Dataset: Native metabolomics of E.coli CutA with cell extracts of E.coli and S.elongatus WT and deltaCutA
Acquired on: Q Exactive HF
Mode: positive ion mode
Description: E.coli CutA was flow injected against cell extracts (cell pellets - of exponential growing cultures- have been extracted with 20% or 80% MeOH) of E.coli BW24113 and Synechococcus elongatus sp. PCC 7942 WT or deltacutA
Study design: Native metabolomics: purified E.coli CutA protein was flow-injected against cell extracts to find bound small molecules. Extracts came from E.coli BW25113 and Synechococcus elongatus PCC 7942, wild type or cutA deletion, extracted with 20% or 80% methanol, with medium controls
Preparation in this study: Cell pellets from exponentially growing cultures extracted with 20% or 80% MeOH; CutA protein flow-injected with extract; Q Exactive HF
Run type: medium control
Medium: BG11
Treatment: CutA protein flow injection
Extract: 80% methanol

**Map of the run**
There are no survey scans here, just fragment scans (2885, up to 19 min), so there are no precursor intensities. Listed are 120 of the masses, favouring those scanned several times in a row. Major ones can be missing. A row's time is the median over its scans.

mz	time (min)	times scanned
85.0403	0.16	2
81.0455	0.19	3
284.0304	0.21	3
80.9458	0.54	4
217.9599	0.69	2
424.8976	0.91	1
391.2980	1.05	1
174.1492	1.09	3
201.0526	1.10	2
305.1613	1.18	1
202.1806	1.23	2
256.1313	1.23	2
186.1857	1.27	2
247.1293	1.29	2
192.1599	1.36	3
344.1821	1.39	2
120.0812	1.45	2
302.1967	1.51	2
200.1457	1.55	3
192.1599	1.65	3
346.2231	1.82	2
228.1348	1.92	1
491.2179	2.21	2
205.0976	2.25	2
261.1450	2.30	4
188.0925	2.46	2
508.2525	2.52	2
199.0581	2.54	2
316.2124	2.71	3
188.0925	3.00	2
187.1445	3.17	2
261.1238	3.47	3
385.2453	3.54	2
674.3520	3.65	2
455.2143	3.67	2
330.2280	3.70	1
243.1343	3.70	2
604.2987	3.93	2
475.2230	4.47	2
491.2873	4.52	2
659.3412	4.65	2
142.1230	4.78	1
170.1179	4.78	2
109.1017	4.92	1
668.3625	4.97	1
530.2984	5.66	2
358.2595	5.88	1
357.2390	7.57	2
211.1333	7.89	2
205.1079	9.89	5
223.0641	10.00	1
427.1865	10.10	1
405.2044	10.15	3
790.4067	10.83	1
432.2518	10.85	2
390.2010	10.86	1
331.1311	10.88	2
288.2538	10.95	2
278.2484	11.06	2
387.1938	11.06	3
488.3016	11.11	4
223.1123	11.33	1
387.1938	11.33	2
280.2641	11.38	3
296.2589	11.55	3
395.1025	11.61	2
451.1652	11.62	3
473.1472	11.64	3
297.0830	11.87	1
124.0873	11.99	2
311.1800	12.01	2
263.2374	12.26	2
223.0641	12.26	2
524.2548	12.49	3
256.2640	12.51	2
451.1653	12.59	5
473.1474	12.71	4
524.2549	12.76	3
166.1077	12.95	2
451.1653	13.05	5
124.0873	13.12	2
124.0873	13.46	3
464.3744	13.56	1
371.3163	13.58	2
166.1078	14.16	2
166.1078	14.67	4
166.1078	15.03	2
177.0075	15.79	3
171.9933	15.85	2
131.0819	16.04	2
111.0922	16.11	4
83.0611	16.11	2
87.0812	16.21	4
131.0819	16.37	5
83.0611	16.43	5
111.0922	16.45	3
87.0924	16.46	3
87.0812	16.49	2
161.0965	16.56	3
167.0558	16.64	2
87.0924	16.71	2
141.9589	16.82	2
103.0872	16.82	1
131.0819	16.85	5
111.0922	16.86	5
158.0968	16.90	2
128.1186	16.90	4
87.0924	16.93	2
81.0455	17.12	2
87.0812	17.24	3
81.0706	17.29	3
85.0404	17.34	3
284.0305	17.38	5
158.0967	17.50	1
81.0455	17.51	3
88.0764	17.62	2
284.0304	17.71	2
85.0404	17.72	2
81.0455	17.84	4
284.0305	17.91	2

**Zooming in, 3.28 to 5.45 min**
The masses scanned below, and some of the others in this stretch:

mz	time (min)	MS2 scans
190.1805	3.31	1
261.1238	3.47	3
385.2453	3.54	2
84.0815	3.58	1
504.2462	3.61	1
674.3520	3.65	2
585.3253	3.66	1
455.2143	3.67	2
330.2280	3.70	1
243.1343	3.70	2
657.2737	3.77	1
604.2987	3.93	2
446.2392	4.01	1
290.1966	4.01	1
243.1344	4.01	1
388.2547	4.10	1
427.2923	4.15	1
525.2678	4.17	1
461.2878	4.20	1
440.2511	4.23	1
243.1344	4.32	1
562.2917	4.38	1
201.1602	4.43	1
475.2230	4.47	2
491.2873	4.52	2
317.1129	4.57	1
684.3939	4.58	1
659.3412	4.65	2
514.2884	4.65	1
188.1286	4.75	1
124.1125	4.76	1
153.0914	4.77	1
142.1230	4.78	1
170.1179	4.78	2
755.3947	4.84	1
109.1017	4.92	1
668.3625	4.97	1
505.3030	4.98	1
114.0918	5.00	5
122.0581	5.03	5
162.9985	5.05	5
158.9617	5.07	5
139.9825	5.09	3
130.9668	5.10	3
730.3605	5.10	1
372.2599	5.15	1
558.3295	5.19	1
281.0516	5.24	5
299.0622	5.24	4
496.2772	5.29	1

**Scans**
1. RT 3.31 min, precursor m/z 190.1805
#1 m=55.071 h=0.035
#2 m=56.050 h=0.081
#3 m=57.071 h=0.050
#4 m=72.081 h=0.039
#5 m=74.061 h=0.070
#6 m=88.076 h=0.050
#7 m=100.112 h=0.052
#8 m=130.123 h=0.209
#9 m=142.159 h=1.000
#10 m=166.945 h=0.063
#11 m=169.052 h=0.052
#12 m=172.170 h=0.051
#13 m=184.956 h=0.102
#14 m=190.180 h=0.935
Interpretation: Ion C10H24NO2+, likely [M+H]+ of C10H23NO2; structure open. Likely class: Organonitrogen compounds.
Annotated peaks: 56.050 C3H6N+; 57.071 C4H9+; 74.061 C3H8NO+; 88.076 C4H10NO+; 100.112 C6H14N+ (loss of C4H10O2); 130.123 C7H16NO+ (loss of C3H8O); 142.159 C9H20N+ (loss of CH4O2); 172.170 C10H22NO+ (loss of H2O); 190.180 C10H24NO2+ (precursor)
Candidates for C10H23NO2 [M+H]+, with the chance of each: 0.08 N-butyl-N-(2-hydroxyethyl)butan-1-amine oxide, CCCC[N+]([O-])(CCO)CCCC (in silico); 0.04 2-(dibutylamino)ethane-1,1-diol, CCCCN(CCCC)CC(O)O; 0.88 something else

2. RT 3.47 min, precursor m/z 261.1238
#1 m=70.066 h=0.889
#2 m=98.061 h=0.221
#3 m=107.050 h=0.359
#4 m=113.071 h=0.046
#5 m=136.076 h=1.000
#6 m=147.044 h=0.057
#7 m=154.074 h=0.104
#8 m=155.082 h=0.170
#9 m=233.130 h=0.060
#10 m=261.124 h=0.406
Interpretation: [M+H]+ of cyclo(tyrosyl-prolyl) (C14H16N2O3); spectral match. O=C1C(Cc2ccc(O)cc2)N=C(O)C2CCCN12. Class: Organic acids and derivatives > Carboxylic acids and derivatives.
Annotated peaks: 70.066 C4H8N+ pyrrolinium (proline/pyrrolidine immonium); 98.061 C5H8NO+; 107.050 C7H7O+ hydroxybenzyl; 113.071 C5H9N2O+; 136.076 C8H10NO+ tyrosine immonium; 147.044 C9H7O2+; 154.074 C7H10N2O2+•; 155.082 C7H11N2O2+ (*C1N=C(O)C2CCCN2C1=O); 233.130 C13H17N2O2+ (loss of CO); 261.124 C14H17N2O3+ (precursor)

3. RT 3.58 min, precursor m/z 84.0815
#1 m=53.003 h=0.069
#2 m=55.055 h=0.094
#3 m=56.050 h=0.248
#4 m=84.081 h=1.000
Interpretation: Tentative composition C5H10N+.
Annotated peaks: 55.055 C4H7+ (loss of CH3N); 56.050 C3H6N+ (loss of C2H4); 84.081 C5H10N+ (precursor)
Candidates for C5H9N [M+H]+, with the chance of each: 0.11 2-methyl-1-azabicyclo[1.1.1]pentane, CC1C2CN1C2; 0.07 1,2,3,6-Tetrahydropyridine, C1=CCNCC1; 0.05 2-Methylbutyronitrile, CCC(C)C#N; 0.77 something else

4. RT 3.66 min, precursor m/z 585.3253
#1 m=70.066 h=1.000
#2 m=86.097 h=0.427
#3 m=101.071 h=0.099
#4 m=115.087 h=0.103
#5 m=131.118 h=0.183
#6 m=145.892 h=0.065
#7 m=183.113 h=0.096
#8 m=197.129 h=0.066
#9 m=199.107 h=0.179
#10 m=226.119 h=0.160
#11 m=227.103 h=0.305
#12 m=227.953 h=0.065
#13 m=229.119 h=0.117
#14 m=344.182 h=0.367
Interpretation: Ion C26H45N6O9+, likely [M+H]+ of C26H44N6O9; structure open. Likely class: Carboxylic acids and derivatives.
Annotated peaks: 70.066 C4H8N+; 86.097 C5H12N+; 101.071 C4H9N2O+; 115.087 C5H11N2O+; 131.118 C6H15N2O+; 183.113 C9H15N2O2+; 197.129 C10H17N2O2+; 199.107 C7H13N5O2+•; 226.119 C10H16N3O3+; 227.103 C10H15N2O4+; 229.119 C10H17N2O4+; 344.182 C13H24N6O5+•
Candidates for C26H44N6O9 [M+H]+, with the chance of each: 0.10 CC(C)CC(N)C(=O)NC(CCC(N)=O)C(=O)N1CCCC1C(=O)NC(CCC(=O)O)C(=O)NC(C(=O)O)C(C)C (in silico); 0.90 something else

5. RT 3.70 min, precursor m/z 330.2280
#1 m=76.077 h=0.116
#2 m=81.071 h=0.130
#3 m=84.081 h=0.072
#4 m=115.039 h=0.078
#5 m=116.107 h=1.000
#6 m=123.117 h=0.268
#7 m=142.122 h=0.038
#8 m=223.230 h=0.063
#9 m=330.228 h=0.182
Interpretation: Ion C17H32NO5+, likely [M+H]+ of C17H31NO5; structure open. Likely class: Fatty Acyls.
Annotated peaks: 76.077 C3H10NO+; 81.071 C6H9+; 84.081 C5H10N+; 115.039 C5H7O3+; 116.107 C6H14NO+; 123.117 C9H15+; 330.228 C17H32NO5+ (precursor)
Candidates for C17H31NO5 [M+H]+, with the chance of each: 0.09 COCCN1C(C)(C)CC(OC(=O)CCCC(=O)O)CC1(C)C (in silico); 0.06 COCCN1C(C)(C)CC(OC(=O)CCC(=O)OC)CC1(C)C (in silico); 0.85 something else

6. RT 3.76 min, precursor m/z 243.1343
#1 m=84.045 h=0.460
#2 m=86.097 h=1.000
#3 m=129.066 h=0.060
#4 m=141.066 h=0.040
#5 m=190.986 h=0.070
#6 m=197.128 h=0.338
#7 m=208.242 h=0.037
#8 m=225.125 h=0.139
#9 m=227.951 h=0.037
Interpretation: Ion C11H19N2O4+, likely [M+H]+ of C11H18N2O4; structure open. Likely class: Carboxylic acids and derivatives.
Annotated peaks: 84.045 C4H6NO+; 86.097 C5H12N+; 129.066 C5H9N2O2+; 197.128 C10H17N2O2+ (loss of CH2O2); 225.125 C11H17N2O3+ (loss of H2O)
Candidates for C11H18N2O4 [M+H]+, with the chance of each: 0.07 3-(5-butan-2-yl-3,6-dioxopiperazin-2-yl)propanoic acid, CCC(C)C1NC(=O)C(CCC(=O)O)NC1=O; 0.06 PyroglutamylIsoleucine, CCC(C)C(NC(=O)C1CCC(=O)N1)C(=O)O; 0.05 Pyroglutamylleucine, CC(C)CC(NC(=O)C1CCC(=O)N1)C(=O)O; 0.82 something else

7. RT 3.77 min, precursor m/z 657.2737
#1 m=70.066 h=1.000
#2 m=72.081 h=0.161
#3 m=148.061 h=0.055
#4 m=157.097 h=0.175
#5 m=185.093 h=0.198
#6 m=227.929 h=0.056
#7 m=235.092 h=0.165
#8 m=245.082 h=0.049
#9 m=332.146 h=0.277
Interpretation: Tentative composition C27H41N6O13+.
Annotated peaks: 70.066 C4H8N+; 72.081 C4H10N+; 148.061 C5H10NO4+; 157.097 C7H13N2O2+; 185.093 C8H13N2O3+; 245.082 C14H13O4+; 332.146 C13H22N3O7+

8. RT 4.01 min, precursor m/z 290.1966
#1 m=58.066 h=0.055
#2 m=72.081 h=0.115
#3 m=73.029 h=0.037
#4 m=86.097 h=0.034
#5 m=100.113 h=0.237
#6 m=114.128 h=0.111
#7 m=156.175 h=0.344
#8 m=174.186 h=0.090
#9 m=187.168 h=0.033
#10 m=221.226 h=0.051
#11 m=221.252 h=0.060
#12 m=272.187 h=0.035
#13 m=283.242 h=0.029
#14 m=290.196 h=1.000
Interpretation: Ion C14H28NO5+, likely [M+H]+ of C14H27NO5; structure open.
Annotated peaks: 58.066 C3H8N+; 72.081 C4H10N+; 73.029 C3H5O2+; 86.097 C5H12N+; 100.113 C6H14N+; 114.128 C7H16N+; 156.175 C10H22N+; 174.186 C10H24NO+; 272.187 C14H26NO4+ (loss of H2O); 290.196 C14H28NO5+ (precursor)

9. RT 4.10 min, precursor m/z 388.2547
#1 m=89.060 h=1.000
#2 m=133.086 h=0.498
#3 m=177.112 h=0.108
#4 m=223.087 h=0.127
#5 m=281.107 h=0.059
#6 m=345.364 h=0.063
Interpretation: C16H34O9, seen as [M+NH4]+; assigned to Octaethylene glycol, OCCOCCOCCOCCOCCOCCOCCOCCO. Likely class: Organooxygen compounds.
Annotated peaks: 89.060 C4H9O2+ (*CCOCCO); 133.086 C6H13O3+ (*CCOCCOCCO); 177.112 C8H17O4+ (*CCOCCOCCOCCO)
Candidates for C16H34O9 [M+NH4]+, with the chance of each: 0.90 Octaethylene glycol, OCCOCCOCCOCCOCCOCCOCCOCCO; 0.10 something else

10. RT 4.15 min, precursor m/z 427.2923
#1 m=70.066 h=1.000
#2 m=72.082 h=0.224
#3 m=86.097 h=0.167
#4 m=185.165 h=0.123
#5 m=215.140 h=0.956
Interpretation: Ion C21H39N4O5+, likely [M+H]+ of C21H38N4O5; structure open. Likely class: Polypeptides.
Annotated peaks: 70.066 C4H8N+; 72.082 C4H10N+; 86.097 C5H12N+; 185.165 C10H21N2O+; 215.140 C10H19N2O3+
Candidates for C21H38N4O5 [M+H]+, with the chance of each: 0.15 CC(C)CC(NC(=O)C(N)C(C)C)C(=O)N1CCCC1C(=O)NC(C(=O)O)C(C)C; 0.07 CCC(C)C(NC(=O)C(N)C(C)C)C(=O)N1CCCC1C(=O)NC(C(=O)O)C(C)C (in silico); 0.78 something else

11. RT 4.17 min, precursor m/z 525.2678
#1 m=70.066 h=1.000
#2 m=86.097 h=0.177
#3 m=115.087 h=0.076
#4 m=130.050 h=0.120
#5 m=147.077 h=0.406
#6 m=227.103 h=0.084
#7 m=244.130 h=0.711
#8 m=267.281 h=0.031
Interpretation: The ion is C23H37N6O8+. Likely class: Polypeptides.
Annotated peaks: 70.066 C4H8N+; 86.097 C5H12N+; 115.087 C5H11N2O+; 130.050 C5H8NO3+; 147.077 C5H11N2O3+; 227.103 C10H15N2O4+; 244.130 C10H18N3O4+

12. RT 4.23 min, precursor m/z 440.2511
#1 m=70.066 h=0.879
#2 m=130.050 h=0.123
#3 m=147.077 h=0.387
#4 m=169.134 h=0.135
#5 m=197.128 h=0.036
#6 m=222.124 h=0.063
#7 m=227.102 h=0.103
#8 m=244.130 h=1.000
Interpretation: Ion C20H34N5O6+, likely [M+H]+ of C20H33N5O6; structure open. Likely class: Polypeptides.
Annotated peaks: 70.066 C4H8N+; 130.050 C5H8NO3+; 147.077 C5H11N2O3+; 169.134 C9H17N2O+; 222.124 C11H16N3O2+; 227.102 C8H13N5O3+•; 244.130 C10H18N3O4+
Candidates for C20H33N5O6 [M+H]+, with the chance of each: 0.22 CC(C)C(NC(=O)C1CCCN1)C(=O)N1CCCC1C(=O)NC(CCC(N)=O)C(=O)O (in silico); 0.78 something else

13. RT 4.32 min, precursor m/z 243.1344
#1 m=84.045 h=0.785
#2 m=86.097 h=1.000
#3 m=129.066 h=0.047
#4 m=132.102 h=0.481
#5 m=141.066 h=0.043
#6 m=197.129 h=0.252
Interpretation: The ion is C11H19N2O4+. Likely class: Carboxylic acids and derivatives.
Annotated peaks: 84.045 C4H6NO+; 86.097 C5H12N+; 129.066 C5H9N2O2+; 132.102 C6H14NO2+; 141.066 C6H9N2O2+; 197.129 C10H17N2O2+ (loss of CH2O2)

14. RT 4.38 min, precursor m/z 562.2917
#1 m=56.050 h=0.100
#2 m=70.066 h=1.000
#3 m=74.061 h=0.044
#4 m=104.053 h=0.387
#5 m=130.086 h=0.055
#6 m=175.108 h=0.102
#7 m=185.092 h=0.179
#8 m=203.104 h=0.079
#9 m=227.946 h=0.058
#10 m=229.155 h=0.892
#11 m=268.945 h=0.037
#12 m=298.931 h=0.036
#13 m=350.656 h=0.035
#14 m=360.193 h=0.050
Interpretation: Ion C24H44N5O8S+, likely [M+H]+ of C24H43N5O8S; structure open.
Annotated peaks: 56.050 C3H6N+; 70.066 C4H8N+; 74.061 C3H8NO+; 104.053 C4H10NS+; 130.086 C6H12NO2+; 175.108 C7H15N2O3+; 185.092 C8H13N2O3+; 203.104 C8H15N2O4+; 229.155 C11H21N2O3+; 360.193 C11H30N5O6S+
Candidates for C24H43N5O8S [M+H]+, with the chance of each: 0.07 CSCCC(NC(=O)C(NC(=O)C(N)C(C)O)C(C)O)C(=O)N1CCCC1C(=O)NC(CC(C)C)C(=O)O (in silico); 0.05 CCC(C)C(NC(=O)C1CCCN1C(=O)C(CCSC)NC(=O)C(NC(=O)C(N)C(C)O)C(C)O)C(=O)O (in silico); 0.88 something else

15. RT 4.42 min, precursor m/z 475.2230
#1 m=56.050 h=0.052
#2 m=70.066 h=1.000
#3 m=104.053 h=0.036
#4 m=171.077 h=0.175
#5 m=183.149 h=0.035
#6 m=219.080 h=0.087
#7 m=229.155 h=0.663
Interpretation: The ion is C20H35N4O7S+.
Annotated peaks: 56.050 C3H6N+; 70.066 C4H8N+; 171.077 C7H11N2O3+; 219.080 C8H15N2O3S+; 229.155 C11H21N2O3+

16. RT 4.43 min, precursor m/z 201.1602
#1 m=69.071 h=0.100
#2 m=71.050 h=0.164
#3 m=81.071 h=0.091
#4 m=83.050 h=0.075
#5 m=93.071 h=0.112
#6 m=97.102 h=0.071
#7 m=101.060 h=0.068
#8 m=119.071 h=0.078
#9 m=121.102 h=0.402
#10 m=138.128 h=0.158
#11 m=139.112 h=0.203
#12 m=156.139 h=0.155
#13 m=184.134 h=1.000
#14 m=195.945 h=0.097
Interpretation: Tentatively decanediamide, NC(=O)CCCCCCCCC(N)=O (C10H20N2O2, [M+H]+). Likely class: Fatty Acyls.
Annotated peaks: 69.071 C5H9+; 71.050 C4H7O+; 81.071 C6H9+; 83.050 C5H7O+; 93.071 C7H9+; 97.102 C7H13+; 101.060 C5H9O2+; 121.102 C9H13+; 138.128 C9H16N+ (loss of CH5NO2); 139.112 C9H15O+ (loss of CH6N2O); 156.139 C9H18NO+ (loss of CH3NO); 184.134 C10H18NO2+ (loss of NH3)
Candidates for C10H20N2O2 [M+H]+, with the chance of each: 0.60 decanediamide, NC(=O)CCCCCCCCC(N)=O; 0.03 2-methylnonanediamide, CC(CCCCCCC(N)=O)C(N)=O; 0.37 something else

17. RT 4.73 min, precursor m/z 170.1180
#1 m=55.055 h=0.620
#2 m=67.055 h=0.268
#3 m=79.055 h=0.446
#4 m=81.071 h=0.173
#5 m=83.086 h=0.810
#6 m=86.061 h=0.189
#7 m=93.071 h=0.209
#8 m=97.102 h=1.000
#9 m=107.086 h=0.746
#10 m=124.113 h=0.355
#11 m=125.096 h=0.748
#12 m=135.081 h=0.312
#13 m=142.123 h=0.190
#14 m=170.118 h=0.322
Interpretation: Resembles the [M+H-H2O]+ spectrum of Azelaic acid (O=C(O)CCCCCCCC(=O)O, m/z 171.1016); the precursor differs by +HN -O. (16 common, 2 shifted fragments) Ion formula C9H16NO2+. The link is tentative.
Annotated peaks: 55.055 C4H7+; 67.055 C5H7+; 79.055 C6H7+ (loss of C3H9NO2); 81.071 C6H9+ (loss of C3H7NO2); 83.086 C6H11+ (loss of C3H5NO2); 86.061 C4H8NO+ (loss of C5H8O); 93.071 C7H9+ (loss of C2H7NO2); 97.102 C7H13+ (loss of C2H3NO2); 107.086 C8H11+ (loss of CH5NO2); 124.113 C8H14N+ (loss of CH2O2); 125.096 C8H13O+ (loss of CH3NO); 135.081 C9H11O+ (loss of H2O + NH3); 170.118 C9H16NO2+ (precursor)

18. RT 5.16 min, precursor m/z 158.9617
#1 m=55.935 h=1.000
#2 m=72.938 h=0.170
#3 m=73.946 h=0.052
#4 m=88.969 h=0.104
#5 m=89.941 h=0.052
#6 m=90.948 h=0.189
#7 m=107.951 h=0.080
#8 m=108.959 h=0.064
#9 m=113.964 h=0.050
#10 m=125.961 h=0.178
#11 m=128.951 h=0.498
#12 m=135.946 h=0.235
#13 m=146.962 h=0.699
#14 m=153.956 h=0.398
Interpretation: Likely salt cluster ion.

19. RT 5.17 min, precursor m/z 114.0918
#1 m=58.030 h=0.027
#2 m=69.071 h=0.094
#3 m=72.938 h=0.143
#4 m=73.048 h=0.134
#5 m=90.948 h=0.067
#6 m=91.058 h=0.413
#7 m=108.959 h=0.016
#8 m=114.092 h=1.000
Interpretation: The ion is C6H12NO+.

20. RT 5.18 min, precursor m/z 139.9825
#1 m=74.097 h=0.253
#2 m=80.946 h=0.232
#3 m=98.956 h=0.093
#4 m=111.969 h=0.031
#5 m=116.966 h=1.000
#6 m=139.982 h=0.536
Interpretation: Likely inorganic or metal-containing ion.

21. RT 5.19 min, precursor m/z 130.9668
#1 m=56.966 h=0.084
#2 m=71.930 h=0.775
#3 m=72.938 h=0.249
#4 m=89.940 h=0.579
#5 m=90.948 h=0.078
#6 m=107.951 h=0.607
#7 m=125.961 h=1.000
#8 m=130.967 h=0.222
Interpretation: Likely inorganic or metal-containing ion.

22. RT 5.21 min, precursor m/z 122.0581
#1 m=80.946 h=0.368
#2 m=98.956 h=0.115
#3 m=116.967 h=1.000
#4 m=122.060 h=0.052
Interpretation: Likely inorganic or metal-containing ion.

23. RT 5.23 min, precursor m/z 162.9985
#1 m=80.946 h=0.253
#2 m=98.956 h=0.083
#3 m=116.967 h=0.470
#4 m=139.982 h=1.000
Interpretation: Likely inorganic or metal-containing ion.

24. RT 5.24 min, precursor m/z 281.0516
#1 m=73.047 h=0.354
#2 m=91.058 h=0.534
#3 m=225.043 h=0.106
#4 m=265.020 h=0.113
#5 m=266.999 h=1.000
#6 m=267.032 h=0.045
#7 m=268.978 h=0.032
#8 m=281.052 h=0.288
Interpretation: Likely siloxane background ion.

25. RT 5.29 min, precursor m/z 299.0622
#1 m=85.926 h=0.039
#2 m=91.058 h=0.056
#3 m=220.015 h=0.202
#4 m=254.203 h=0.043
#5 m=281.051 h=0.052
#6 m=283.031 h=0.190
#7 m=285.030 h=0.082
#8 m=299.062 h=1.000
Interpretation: Likely metal adduct ion. This scan alone may not settle the call.

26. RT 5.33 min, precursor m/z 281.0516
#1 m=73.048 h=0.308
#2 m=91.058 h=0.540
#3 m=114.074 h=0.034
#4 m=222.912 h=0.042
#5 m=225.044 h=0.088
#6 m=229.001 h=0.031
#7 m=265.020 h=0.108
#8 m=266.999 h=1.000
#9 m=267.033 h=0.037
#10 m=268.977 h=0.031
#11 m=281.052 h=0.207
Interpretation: Likely siloxane background ion.

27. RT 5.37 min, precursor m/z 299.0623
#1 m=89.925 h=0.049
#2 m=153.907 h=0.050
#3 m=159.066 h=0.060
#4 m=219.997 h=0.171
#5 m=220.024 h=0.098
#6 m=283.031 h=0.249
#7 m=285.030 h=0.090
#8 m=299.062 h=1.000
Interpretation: Likely metal adduct ion. This scan alone may not settle the call.

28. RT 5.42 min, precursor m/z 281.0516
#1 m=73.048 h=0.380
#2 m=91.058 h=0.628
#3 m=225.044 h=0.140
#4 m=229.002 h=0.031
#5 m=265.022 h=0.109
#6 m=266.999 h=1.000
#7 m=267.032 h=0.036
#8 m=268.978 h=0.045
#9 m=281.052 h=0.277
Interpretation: Likely siloxane background ion.

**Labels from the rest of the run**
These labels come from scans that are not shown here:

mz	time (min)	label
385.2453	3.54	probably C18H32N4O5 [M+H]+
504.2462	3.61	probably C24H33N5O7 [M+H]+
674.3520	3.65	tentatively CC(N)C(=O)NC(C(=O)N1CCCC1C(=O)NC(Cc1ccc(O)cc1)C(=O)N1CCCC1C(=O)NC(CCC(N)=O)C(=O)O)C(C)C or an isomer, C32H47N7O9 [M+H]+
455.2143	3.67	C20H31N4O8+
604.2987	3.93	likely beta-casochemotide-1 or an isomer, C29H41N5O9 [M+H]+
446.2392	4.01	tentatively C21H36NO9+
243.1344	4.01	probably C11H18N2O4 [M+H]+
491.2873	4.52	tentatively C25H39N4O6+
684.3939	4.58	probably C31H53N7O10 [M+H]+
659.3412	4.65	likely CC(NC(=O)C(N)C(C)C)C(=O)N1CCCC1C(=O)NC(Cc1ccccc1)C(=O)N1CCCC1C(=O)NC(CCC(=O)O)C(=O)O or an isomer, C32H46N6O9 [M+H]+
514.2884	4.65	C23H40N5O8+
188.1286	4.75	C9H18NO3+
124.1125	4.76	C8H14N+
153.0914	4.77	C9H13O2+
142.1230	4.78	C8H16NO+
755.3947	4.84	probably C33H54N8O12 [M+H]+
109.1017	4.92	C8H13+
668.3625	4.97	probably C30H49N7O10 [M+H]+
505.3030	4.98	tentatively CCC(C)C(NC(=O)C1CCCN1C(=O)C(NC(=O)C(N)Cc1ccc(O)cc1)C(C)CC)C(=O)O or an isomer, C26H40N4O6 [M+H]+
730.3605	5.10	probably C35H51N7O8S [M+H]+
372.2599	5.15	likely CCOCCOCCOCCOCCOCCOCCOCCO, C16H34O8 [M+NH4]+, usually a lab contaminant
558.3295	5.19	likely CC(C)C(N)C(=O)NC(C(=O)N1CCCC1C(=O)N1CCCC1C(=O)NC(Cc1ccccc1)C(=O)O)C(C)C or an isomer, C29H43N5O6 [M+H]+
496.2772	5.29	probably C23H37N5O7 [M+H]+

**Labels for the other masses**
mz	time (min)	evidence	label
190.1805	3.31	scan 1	probably C10H23NO2 [M+H]+
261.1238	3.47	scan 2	putatively cyclo(tyrosyl-prolyl), C14H16N2O3 [M+H]+
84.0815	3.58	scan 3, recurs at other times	tentatively C5H10N+ (perhaps background, or a peak's tail)
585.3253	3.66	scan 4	probably C26H44N6O9 [M+H]+
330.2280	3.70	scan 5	probably C17H31NO5 [M+H]+
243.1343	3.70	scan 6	probably C11H18N2O4 [M+H]+
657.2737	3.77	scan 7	tentatively C27H41N6O13+
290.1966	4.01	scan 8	probably C14H27NO5 [M+H]+
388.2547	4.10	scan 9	Octaethylene glycol, C16H34O9 [M+NH4]+, usually a lab contaminant
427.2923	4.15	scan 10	probably C21H38N4O5 [M+H]+
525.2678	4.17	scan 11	C23H37N6O8+
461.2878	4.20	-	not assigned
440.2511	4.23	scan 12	probably C20H33N5O6 [M+H]+
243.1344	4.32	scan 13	C11H19N2O4+
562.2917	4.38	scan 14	probably C24H43N5O8S [M+H]+
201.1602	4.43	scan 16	tentatively decanediamide, C10H20N2O2 [M+H]+
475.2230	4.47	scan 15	C20H35N4O7S+
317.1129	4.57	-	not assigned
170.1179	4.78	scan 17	C9H16NO2+
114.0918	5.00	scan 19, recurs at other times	probably C6H12NO+ (perhaps background, or a peak's tail)
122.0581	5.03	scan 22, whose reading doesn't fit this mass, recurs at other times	not assigned (perhaps background, or a peak's tail)
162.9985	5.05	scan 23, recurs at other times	probably an inorganic or metal-containing ion (perhaps background, or a peak's tail)
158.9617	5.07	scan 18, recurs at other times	probably a salt cluster ion (perhaps background, or a peak's tail)
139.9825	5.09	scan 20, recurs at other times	probably an inorganic or metal-containing ion (perhaps background, or a peak's tail)
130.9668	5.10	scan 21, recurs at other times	probably an inorganic or metal-containing ion (perhaps background, or a peak's tail)
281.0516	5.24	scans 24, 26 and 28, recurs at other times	probably a siloxane background ion (perhaps background, or a peak's tail)
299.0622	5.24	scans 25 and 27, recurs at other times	probably a metal adduct ion (perhaps background, or a peak's tail)